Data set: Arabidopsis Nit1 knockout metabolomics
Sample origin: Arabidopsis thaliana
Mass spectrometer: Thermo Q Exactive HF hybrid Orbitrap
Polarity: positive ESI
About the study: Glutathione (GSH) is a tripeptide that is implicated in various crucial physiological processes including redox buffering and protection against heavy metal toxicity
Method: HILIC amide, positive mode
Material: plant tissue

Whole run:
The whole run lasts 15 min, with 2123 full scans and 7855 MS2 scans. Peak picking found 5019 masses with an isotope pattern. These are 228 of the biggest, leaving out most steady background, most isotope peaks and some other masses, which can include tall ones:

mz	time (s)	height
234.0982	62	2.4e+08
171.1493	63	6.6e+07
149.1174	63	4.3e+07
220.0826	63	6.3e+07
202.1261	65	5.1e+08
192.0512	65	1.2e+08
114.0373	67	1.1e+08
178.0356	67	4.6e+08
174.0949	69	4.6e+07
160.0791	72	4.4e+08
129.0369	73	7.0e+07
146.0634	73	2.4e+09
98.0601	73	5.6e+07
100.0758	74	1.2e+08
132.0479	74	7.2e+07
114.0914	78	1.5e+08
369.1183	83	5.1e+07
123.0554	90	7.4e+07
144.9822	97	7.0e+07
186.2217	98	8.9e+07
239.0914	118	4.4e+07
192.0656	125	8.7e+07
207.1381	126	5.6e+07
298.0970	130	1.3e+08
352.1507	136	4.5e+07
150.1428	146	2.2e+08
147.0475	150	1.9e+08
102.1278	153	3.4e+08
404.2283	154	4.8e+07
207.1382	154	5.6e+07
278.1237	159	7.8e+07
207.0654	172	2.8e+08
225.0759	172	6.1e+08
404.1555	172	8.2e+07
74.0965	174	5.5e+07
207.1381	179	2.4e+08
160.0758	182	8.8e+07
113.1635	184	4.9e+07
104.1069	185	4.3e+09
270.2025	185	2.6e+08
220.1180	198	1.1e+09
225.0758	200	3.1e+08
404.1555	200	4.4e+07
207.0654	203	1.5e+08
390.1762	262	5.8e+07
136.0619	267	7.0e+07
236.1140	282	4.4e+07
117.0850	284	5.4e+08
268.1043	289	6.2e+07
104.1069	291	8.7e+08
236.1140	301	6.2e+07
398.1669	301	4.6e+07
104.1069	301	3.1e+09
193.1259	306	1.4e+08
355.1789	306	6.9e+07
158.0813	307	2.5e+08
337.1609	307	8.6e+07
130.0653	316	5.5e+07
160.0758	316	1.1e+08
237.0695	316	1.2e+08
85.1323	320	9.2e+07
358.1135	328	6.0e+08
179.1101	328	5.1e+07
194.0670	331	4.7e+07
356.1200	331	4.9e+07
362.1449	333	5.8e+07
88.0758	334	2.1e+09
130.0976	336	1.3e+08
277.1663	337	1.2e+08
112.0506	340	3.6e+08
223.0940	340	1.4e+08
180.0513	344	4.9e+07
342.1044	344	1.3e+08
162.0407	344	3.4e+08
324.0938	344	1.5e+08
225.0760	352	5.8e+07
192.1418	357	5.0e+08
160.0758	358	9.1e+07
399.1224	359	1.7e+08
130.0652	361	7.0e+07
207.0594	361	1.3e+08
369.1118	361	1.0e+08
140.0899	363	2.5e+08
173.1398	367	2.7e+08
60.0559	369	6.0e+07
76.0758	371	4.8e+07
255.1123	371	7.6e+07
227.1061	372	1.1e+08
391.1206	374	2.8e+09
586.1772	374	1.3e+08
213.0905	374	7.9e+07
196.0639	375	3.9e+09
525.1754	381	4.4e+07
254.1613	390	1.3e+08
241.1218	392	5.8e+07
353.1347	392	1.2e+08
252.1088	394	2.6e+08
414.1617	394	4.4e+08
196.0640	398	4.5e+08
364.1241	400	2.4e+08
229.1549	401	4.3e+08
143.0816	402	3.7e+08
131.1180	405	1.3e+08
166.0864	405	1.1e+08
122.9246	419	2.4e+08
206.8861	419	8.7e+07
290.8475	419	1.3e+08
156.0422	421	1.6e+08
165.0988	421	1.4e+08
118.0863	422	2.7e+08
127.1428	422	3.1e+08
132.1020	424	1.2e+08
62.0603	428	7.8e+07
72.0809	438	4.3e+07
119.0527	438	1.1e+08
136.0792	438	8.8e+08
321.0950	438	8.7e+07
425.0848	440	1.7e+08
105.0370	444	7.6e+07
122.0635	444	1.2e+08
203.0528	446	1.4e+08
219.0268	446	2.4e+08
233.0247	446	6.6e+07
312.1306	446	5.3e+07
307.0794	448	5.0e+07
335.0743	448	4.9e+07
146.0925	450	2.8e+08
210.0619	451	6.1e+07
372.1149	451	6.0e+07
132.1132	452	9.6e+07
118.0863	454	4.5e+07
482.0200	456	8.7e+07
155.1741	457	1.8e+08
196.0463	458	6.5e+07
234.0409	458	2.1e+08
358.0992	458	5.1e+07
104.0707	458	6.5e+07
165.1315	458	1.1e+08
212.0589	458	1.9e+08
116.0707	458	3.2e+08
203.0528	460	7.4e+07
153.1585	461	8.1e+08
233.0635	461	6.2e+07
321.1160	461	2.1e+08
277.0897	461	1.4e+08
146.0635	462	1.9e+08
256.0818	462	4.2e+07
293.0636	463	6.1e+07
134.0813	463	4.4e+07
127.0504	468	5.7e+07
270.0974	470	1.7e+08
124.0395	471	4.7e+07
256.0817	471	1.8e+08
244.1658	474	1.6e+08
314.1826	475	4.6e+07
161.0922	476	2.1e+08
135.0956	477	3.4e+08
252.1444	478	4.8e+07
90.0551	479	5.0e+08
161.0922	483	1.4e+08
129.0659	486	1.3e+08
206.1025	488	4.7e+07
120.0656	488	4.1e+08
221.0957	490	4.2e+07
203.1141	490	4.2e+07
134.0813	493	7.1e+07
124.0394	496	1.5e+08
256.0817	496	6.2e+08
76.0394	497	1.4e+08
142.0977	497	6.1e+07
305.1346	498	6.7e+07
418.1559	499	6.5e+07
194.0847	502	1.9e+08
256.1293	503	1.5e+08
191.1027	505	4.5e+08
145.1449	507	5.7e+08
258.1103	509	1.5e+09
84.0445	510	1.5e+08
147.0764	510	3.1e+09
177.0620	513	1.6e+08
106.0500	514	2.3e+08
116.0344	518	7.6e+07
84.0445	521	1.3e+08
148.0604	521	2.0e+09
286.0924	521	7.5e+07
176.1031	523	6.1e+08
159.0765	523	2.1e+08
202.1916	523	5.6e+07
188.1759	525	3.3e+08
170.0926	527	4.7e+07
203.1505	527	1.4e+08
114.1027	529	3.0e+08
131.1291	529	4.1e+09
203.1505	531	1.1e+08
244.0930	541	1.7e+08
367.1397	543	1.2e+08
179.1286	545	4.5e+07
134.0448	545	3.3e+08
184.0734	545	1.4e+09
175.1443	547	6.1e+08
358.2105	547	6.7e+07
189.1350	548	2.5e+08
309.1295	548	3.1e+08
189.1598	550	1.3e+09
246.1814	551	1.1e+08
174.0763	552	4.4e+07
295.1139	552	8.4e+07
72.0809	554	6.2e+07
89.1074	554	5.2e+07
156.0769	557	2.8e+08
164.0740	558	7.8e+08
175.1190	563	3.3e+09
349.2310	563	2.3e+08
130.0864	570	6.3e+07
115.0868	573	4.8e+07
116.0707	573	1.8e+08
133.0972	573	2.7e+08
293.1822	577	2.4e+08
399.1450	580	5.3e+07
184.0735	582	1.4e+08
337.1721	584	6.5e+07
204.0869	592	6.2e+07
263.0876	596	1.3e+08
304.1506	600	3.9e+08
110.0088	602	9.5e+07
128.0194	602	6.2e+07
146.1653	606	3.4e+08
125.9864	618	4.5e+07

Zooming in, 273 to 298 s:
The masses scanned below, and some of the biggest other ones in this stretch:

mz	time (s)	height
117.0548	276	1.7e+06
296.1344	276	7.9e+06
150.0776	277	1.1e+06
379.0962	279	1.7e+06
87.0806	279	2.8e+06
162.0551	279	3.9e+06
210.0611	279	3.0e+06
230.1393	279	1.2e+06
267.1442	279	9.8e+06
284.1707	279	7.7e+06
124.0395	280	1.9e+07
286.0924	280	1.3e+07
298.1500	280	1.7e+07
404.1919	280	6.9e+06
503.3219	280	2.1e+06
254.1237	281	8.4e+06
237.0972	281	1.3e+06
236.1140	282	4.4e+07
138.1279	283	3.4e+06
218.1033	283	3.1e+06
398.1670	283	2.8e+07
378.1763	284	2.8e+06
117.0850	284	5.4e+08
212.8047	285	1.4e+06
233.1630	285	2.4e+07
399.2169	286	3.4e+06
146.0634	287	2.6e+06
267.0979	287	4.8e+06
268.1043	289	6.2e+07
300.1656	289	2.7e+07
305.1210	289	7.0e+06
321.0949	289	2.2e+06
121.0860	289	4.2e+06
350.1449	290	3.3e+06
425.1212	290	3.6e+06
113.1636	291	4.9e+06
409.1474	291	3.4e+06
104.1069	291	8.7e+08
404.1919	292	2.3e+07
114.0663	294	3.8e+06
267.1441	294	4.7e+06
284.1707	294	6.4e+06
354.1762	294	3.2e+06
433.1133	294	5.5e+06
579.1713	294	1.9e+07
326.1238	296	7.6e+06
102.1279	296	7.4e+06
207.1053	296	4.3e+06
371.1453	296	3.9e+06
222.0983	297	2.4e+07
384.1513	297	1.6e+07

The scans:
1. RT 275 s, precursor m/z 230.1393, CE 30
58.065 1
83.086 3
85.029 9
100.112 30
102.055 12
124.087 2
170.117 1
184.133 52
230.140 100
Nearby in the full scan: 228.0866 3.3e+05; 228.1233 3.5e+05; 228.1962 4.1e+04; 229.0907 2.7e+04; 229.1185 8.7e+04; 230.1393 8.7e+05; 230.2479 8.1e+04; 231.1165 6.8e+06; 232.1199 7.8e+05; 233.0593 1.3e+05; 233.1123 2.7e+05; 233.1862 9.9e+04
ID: Tentatively 2-(cyclohexylamino)pentanedioic acid, O=C(O)CCC(NC1CCCCC1)C(=O)O (C11H19NO4, [M+H]+).
Fragment ions: 83.086 = C6H11+; 85.029 = C4H5O2+; 100.112 = C6H14N+; 102.055 = C4H8NO2+; 184.133 = C10H18NO2+ (CH2O2 lost); 230.140 = C11H20NO4+ precursor
Chance of each structure for C11H19NO4 [M+H]+: 2-(cyclohexylamino)pentanedioic acid, O=C(O)CCC(NC1CCCCC1)C(=O)O, p=0.61; other, p=0.39

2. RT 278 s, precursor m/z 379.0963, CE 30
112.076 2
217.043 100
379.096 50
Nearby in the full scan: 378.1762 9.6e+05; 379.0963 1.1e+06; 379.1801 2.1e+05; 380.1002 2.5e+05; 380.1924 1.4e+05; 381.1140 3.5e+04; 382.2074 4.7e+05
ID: Tentatively Hydroxycamalexin-O-hexoside, OCC1OC(Oc2ccc3[nH]cc(-c4nccs4)c3c2)C(O)C(O)C1O or a related isomer (C17H18N2O6S, [M+H]+).
Fragment ions: 217.043 = C11H9N2OS+; 379.096 = C17H19N2O6S+ precursor
Chance of each structure for C17H18N2O6S [M+H]+: Hydroxycamalexin-O-hexoside, OCC1OC(Oc2ccc3[nH]cc(-c4nccs4)c3c2)C(O)C(O)C1O, p=0.34; other, p=0.66

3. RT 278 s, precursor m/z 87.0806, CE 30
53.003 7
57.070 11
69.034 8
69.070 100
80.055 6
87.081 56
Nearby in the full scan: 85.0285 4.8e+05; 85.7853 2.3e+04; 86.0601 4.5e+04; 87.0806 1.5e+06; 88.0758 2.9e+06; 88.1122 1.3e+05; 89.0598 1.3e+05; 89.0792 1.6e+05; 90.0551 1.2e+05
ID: Composition C5H11O+; not identified further.
Fragment ions: 57.070 = C4H9+ (CH2O lost); 69.070 = C5H9+ (H2O lost); 87.081 = C5H11O+ precursor

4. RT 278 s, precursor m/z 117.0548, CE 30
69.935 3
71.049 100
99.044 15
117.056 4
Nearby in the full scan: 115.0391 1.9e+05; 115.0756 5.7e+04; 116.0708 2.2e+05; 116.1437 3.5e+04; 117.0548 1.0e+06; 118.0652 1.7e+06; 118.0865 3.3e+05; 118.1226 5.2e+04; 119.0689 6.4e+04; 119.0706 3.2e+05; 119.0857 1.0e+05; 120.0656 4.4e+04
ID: Likely formula C5H8O3 ([M+H]+, ion C5H9O3+).
Fragment ions: 71.049 = C4H7O+ (CH2O2 lost); 99.044 = C5H7O2+ (H2O lost); 117.056 = C5H9O3+ precursor
Chance of each structure for C5H8O3 [M+H]+: Levulinic acid, CC(=O)CCC(=O)O, p=0.30; 2-Oxopentanoic acid, CCCC(=O)C(=O)O, p=0.07; alpha-Ketoisovaleric acid, CC(C)C(=O)C(=O)O, p=0.05; 5-oxopentanoate, O=CCCCC(=O)O, p=0.03; 4-methyloxetane-2-carboxylic acid, CC1CC(C(=O)O)O1, p=0.03; other, p=0.52

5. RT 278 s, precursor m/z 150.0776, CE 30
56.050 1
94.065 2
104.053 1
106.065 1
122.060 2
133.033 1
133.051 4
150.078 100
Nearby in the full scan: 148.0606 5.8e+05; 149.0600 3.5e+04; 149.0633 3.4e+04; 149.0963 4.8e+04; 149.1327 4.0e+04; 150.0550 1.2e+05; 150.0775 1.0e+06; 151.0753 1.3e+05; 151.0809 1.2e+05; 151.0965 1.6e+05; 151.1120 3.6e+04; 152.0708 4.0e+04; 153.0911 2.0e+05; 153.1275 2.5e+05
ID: Likely formula C6H7N5 ([M+H]+, ion C6H8N5+).

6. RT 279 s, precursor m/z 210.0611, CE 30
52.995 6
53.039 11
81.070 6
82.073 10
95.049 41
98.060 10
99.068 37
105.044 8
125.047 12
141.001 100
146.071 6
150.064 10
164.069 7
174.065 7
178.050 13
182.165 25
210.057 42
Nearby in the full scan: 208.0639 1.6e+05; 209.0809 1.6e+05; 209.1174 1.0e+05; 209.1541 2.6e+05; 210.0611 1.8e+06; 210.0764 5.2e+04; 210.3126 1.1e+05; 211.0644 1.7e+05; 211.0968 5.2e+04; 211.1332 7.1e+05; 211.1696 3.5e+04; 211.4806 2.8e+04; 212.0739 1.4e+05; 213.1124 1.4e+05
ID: Formula: undetermined. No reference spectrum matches.

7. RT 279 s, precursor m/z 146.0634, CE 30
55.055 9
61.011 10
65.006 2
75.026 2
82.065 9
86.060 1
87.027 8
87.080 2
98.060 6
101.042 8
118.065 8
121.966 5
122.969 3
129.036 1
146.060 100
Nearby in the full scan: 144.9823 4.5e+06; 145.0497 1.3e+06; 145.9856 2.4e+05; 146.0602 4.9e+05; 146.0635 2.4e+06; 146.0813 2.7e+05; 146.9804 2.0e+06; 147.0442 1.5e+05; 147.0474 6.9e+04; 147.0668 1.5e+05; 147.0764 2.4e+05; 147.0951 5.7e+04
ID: Neutral losses: NH3 to 129.036, CH3NO to 101.042, CH4S to 98.060. Candidate ion formulas, none certain: C6H12NOS+ 0.90. If C6H12NOS+: peaks explained: 129.036 C6H9OS+, 101.042 C5H9S+, 98.060 C5H8NO+, 87.080 C5H11O+, 87.027 C4H7S+, 86.060 C4H8NO+, 82.065 C5H8N+, 75.026 C3H7S+, 65.006 CH5OS+, 61.011 C2H5S+, 55.055 C4H7+. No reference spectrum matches.

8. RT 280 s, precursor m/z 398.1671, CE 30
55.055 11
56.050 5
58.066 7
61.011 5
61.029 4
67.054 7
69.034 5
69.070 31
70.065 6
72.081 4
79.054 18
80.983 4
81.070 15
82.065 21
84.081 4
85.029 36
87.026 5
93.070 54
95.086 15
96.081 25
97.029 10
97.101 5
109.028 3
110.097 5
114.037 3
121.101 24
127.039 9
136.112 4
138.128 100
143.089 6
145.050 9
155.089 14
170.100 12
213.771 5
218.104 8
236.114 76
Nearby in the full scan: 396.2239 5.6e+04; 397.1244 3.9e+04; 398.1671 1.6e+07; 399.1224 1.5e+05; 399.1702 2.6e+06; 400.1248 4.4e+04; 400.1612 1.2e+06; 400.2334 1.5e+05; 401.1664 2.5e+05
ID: Tentatively 8-methylthiooctylglucosinolate, CSCCCCCCCCC(=NO)SC1OC(CO)C(O)C(O)C1O or a related isomer (C16H31NO6S2, [M+H]+). Class: Organooxygen compounds.
Fragment ions: 55.055 = C4H7+; 56.050 = C3H6N+; 58.066 = C3H8N+; 61.011 = C2H5S+; 61.029 = C2H5O2+; 67.054 = C5H7+; 69.034 = C4H5O+; 69.070 = C5H9+; 70.065 = C4H8N+; 72.081 = C4H10N+; 79.054 = C6H7+; 81.070 = C6H9+; 82.065 = C5H8N+; 84.081 = C5H10N+; 85.029 = C4H5O2+; 87.026 = C4H7S+; 93.070 = C7H9+; 95.086 = C7H11+; 96.081 = C6H10N+; 97.029 = C5H5O2+; 97.101 = C7H13+; 110.097 = C7H12N+; 121.101 = C9H13+; 127.039 = C6H7O3+; 138.128 = C9H16N+; 143.089 = C8H15S+; 145.050 = C6H9O4+; 155.089 = C9H15S+; 170.100 = C9H16NS+; 218.104 = C10H20NS2+; 236.114 = C10H22NOS2+
Chance of each structure for C16H31NO6S2 [M+H]+: 8-methylthiooctylglucosinolate, CSCCCCCCCCC(=NO)SC1OC(CO)C(O)C(O)C1O, p=0.32; other, p=0.68

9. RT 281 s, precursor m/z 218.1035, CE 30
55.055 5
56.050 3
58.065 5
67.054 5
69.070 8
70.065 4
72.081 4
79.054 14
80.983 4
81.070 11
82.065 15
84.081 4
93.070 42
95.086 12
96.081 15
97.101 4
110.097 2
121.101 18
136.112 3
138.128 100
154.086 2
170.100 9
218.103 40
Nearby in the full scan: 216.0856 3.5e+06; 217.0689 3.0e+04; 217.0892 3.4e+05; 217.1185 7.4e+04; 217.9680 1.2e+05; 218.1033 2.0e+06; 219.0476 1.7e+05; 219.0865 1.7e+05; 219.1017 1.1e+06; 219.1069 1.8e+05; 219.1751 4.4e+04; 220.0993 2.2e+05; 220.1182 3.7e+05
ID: Likely formula C10H19NS2 ([M+H]+, ion C10H20NS2+).
Fragment ions: 55.055 = C4H7+; 58.065 = C3H8N+; 67.054 = C5H7+; 69.070 = C5H9+; 70.065 = C4H8N+; 72.081 = C4H10N+; 79.054 = C6H7+; 81.070 = C6H9+; 82.065 = C5H8N+; 84.081 = C5H10N+; 93.070 = C7H9+; 95.086 = C7H11+; 96.081 = C6H10N+; 121.101 = C9H13+; 138.128 = C9H16N+ (CH4S2 lost); 170.100 = C9H16NS+ (CH4S lost); 218.103 = C10H20NS2+ precursor

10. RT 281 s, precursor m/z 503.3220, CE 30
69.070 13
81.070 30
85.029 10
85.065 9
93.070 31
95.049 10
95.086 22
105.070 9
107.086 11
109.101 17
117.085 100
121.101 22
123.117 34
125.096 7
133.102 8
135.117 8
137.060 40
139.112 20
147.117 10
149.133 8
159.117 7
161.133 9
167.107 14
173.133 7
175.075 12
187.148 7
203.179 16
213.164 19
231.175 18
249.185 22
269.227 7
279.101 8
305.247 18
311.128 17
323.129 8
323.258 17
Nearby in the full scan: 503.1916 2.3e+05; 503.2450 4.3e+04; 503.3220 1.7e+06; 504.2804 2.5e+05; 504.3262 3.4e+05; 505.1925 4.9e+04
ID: Composition C26H47O9+; not identified further. This scan alone may not settle the call.
Fragment ions: 69.070 = C5H9+; 81.070 = C6H9+; 85.029 = C4H5O2+; 85.065 = C5H9O+; 93.070 = C7H9+; 95.049 = C6H7O+; 95.086 = C7H11+; 105.070 = C8H9+; 107.086 = C8H11+; 109.101 = C8H13+; 121.101 = C9H13+; 123.117 = C9H15+; 125.096 = C8H13O+; 133.102 = C10H13+; 135.117 = C10H15+; 137.060 = C8H9O2+; 139.112 = C9H15O+; 147.117 = C11H15+; 149.133 = C11H17+; 159.117 = C12H15+; 161.133 = C12H17+; 167.107 = C10H15O2+; 173.133 = C13H17+; 175.075 = C11H11O2+; 187.148 = C14H19+; 203.179 = C15H23+; 213.164 = C16H21+; 231.175 = C16H23O+; 249.185 = C16H25O2+; 269.227 = C20H29+; 305.247 = C20H33O2+; 323.258 = C20H35O3+

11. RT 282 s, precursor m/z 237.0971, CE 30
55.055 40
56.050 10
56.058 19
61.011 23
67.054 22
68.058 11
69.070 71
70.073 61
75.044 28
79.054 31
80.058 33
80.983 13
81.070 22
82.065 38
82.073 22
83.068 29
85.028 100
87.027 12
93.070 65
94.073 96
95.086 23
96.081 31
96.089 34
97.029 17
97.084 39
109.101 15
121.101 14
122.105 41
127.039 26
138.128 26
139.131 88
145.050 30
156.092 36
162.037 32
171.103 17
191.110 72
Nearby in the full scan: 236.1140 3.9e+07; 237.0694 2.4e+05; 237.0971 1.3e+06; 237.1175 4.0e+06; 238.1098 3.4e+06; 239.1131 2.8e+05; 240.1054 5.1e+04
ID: Composition C9H17O7+; not identified further. This ion alone may not settle the call. Much of the strong signal is not assigned to this ion. The spectrum may be mixed.

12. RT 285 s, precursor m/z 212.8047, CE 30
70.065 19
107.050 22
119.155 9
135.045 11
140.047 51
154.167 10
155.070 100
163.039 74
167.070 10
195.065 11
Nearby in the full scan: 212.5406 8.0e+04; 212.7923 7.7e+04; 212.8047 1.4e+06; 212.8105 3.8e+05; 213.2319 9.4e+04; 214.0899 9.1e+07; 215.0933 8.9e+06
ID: Formula: undetermined. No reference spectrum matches.

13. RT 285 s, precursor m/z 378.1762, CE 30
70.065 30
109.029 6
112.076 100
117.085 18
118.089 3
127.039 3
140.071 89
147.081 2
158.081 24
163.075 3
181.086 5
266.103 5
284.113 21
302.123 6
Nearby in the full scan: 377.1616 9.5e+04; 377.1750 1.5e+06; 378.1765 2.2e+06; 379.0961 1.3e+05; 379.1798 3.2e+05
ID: Composition C16H28NO9+; not identified further. Class: Carboxylic acids and derivatives.
Fragment ions: 70.065 = C4H8N+; 109.029 = C6H5O2+; 112.076 = C6H10NO+; 140.071 = C7H10NO2+; 158.081 = C7H12NO3+; 181.086 = C10H13O3+; 266.103 = C13H16NO5+; 284.113 = C13H18NO6+; 302.123 = C13H20NO7+ (C3H8O2 lost)

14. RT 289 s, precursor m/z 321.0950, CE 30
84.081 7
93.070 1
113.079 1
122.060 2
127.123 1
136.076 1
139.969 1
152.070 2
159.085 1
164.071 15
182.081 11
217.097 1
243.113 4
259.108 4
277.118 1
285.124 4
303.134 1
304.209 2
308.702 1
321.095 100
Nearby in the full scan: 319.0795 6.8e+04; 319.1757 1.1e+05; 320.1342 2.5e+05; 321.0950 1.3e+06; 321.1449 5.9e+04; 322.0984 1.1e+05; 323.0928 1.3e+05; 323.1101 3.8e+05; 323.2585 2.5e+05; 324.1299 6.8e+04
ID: Fragments with one fitting formula: 152.070 C8H10NO2+, 136.076 C8H10NO+, 127.123 C7H15N2+, 122.060 C7H8NO+, 93.070 C7H9+, 84.081 C5H10N+. Commonly read as 84.081 (lysine or pipecolate immonium), though other structures fit. Formula: undetermined. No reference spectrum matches.

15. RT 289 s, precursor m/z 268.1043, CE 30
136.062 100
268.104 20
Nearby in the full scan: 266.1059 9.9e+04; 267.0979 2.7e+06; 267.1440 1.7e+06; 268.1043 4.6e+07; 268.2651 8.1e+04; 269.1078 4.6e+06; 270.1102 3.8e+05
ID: [M+H]+ of C10H13N5O4, probably Adenosine, Nc1ncnc2c1ncn2C1OC(CO)C(O)C1O.
Fragment ions: 136.062 = C5H6N5+ protonated adenine; 268.104 = C10H14N5O4+ precursor
Chance of each structure for C10H13N5O4 [M+H]+: Adenosine, Nc1ncnc2c1ncn2C1OC(CO)C(O)C1O, p=0.81; other, p=0.19

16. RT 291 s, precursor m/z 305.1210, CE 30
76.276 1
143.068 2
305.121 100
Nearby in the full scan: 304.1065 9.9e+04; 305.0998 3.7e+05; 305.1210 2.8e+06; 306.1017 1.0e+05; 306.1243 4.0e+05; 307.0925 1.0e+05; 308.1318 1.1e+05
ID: Ion formula probably C11H22NaO8+. This scan alone may not settle the call.
Fragment ions: 143.068 = C5H12NaO3+; 305.121 = C11H22NaO8+ precursor

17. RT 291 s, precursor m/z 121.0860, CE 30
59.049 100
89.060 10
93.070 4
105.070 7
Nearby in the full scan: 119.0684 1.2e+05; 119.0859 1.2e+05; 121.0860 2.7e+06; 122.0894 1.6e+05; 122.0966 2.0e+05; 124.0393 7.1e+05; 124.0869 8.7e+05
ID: Tentatively 2-(2-Methoxyethoxy)ethanol, COCCOCCO (C5H12O3, [M+H]+). Class: Organooxygen compounds.
Fragment ions: 59.049 = C3H7O+ (C2H6O2 lost); 89.060 = C4H9O2+ (CH4O lost)
Chance of each structure for C5H12O3 [M+H]+: 2-(2-Methoxyethoxy)ethanol, COCCOCCO, p=0.64; other, p=0.36

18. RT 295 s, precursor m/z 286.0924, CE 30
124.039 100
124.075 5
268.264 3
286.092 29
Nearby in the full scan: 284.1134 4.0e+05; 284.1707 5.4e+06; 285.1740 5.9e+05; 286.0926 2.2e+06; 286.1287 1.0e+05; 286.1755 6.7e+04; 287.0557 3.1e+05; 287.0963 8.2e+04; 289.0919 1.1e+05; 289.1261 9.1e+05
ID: Likely formula C12H15NO7 ([M+H]+, ion C12H16NO7+). Class: Pyridines and derivatives.
Fragment ions: 124.039 = C6H6NO2+; 124.075 = C7H10NO+; 286.092 = C12H16NO7+ precursor
Chance of each structure for C12H15NO7 [M+H]+: O=CC(O)C(O)C(O)C(O)COC(=O)c1ccncc1, p=0.26; Buchananine, O=C(OCC1OC(O)C(O)C(O)C1O)c1cccnc1, p=0.06; other, p=0.68

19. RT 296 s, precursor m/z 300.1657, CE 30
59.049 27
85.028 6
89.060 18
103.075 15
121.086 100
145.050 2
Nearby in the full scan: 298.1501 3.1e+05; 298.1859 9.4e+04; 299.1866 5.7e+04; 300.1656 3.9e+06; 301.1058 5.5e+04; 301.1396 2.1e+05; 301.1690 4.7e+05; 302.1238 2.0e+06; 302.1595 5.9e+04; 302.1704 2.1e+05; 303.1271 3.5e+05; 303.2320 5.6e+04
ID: Composition C11H26NO8+; not identified further.
Fragment ions: 59.049 = C3H7O+; 85.028 = C4H5O2+; 89.060 = C4H9O2+; 103.075 = C5H11O2+; 121.086 = C5H13O3+

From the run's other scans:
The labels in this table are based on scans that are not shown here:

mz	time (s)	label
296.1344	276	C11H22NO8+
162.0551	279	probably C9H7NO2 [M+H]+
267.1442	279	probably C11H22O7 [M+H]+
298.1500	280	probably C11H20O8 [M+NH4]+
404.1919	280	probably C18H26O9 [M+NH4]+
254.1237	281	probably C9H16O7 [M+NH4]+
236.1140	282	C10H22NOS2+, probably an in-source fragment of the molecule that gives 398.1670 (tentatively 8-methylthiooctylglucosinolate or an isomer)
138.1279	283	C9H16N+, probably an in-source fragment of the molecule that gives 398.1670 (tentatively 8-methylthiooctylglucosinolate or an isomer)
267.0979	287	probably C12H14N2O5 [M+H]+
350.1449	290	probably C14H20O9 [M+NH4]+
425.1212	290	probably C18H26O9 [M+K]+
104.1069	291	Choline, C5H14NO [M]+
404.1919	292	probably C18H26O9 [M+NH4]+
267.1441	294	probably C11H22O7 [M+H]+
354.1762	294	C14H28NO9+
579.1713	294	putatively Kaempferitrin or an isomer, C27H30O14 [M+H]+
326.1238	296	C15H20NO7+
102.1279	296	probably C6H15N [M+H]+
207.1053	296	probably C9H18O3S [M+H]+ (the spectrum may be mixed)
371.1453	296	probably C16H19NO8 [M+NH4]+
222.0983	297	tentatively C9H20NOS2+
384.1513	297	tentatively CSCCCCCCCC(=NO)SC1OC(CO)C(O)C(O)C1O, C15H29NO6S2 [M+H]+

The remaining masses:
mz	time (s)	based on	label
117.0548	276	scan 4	probably C5H8O3 [M+H]+
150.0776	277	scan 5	probably C6H7N5 [M+H]+
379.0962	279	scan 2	tentatively Hydroxycamalexin-O-hexoside or an isomer, C17H18N2O6S [M+H]+
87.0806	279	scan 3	C5H11O+
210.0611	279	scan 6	unknown
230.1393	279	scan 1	tentatively 2-(cyclohexylamino)pentanedioic acid, C11H19NO4 [M+H]+
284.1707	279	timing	probably [M+NH4]+ of the molecule that gives 267.1442 (C11H22O7)
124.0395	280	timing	probably an in-source fragment of the molecule that gives 286.0924 (C12H15NO7)
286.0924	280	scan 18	probably C12H15NO7 [M+H]+
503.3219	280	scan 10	probably C26H47O9+
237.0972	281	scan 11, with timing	probably [M+H]+ of the molecule that gives 254.1237 (C9H16O7)
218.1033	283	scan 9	probably C10H19NS2 [M+H]+
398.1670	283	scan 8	tentatively 8-methylthiooctylglucosinolate or an isomer, C16H31NO6S2 [M+H]+
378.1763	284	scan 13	C16H28NO9+
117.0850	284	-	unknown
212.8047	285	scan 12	unknown
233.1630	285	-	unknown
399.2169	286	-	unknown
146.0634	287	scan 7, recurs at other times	unknown (perhaps background, or a peak's tail)
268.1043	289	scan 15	likely Adenosine, C10H13N5O4 [M+H]+
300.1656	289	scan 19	C11H26NO8+
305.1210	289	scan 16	tentatively C11H22NaO8+
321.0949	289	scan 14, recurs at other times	unknown (perhaps background, or a peak's tail)
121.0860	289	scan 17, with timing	tentatively 2-(2-Methoxyethoxy)ethanol, C5H12O3 [M+H]+, usually a lab contaminant, though it may just be an in-source fragment of the molecule that gives 300.1656 (C11H26NO8+)
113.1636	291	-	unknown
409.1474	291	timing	probably [M+Na]+ of the molecule that gives 404.1919 (C18H26O9)
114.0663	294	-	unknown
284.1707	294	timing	probably [M+NH4]+ of the molecule that gives 267.1441 (C11H22O7)
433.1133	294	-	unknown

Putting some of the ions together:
- At 279 s, 2 masses probably come from one molecule, C11H22O7: 267.1442 [M+H]+ and 284.1707 [M+NH4]+.
- At 280 s, 2 masses probably come from one molecule, C12H15NO7: 286.0924 [M+H]+ and 124.0395 fragment.
- At 281 s, 2 masses probably come from one molecule, C9H16O7: 254.1237 [M+NH4]+ and 237.0972 [M+H]+.
- At 283 s, 3 masses probably come from one molecule, tentatively 8-methylthiooctylglucosinolate or an isomer (C16H31NO6S2): 398.1670 [M+H]+, 138.1279 fragment and 236.1140 fragment.
- At 292 s, 2 masses probably come from one molecule, C18H26O9: 404.1919 [M+NH4]+ and 409.1474 [M+Na]+.
- At 294 s, 2 masses probably come from one molecule, C11H22O7: 267.1441 [M+H]+ and 284.1707 [M+NH4]+.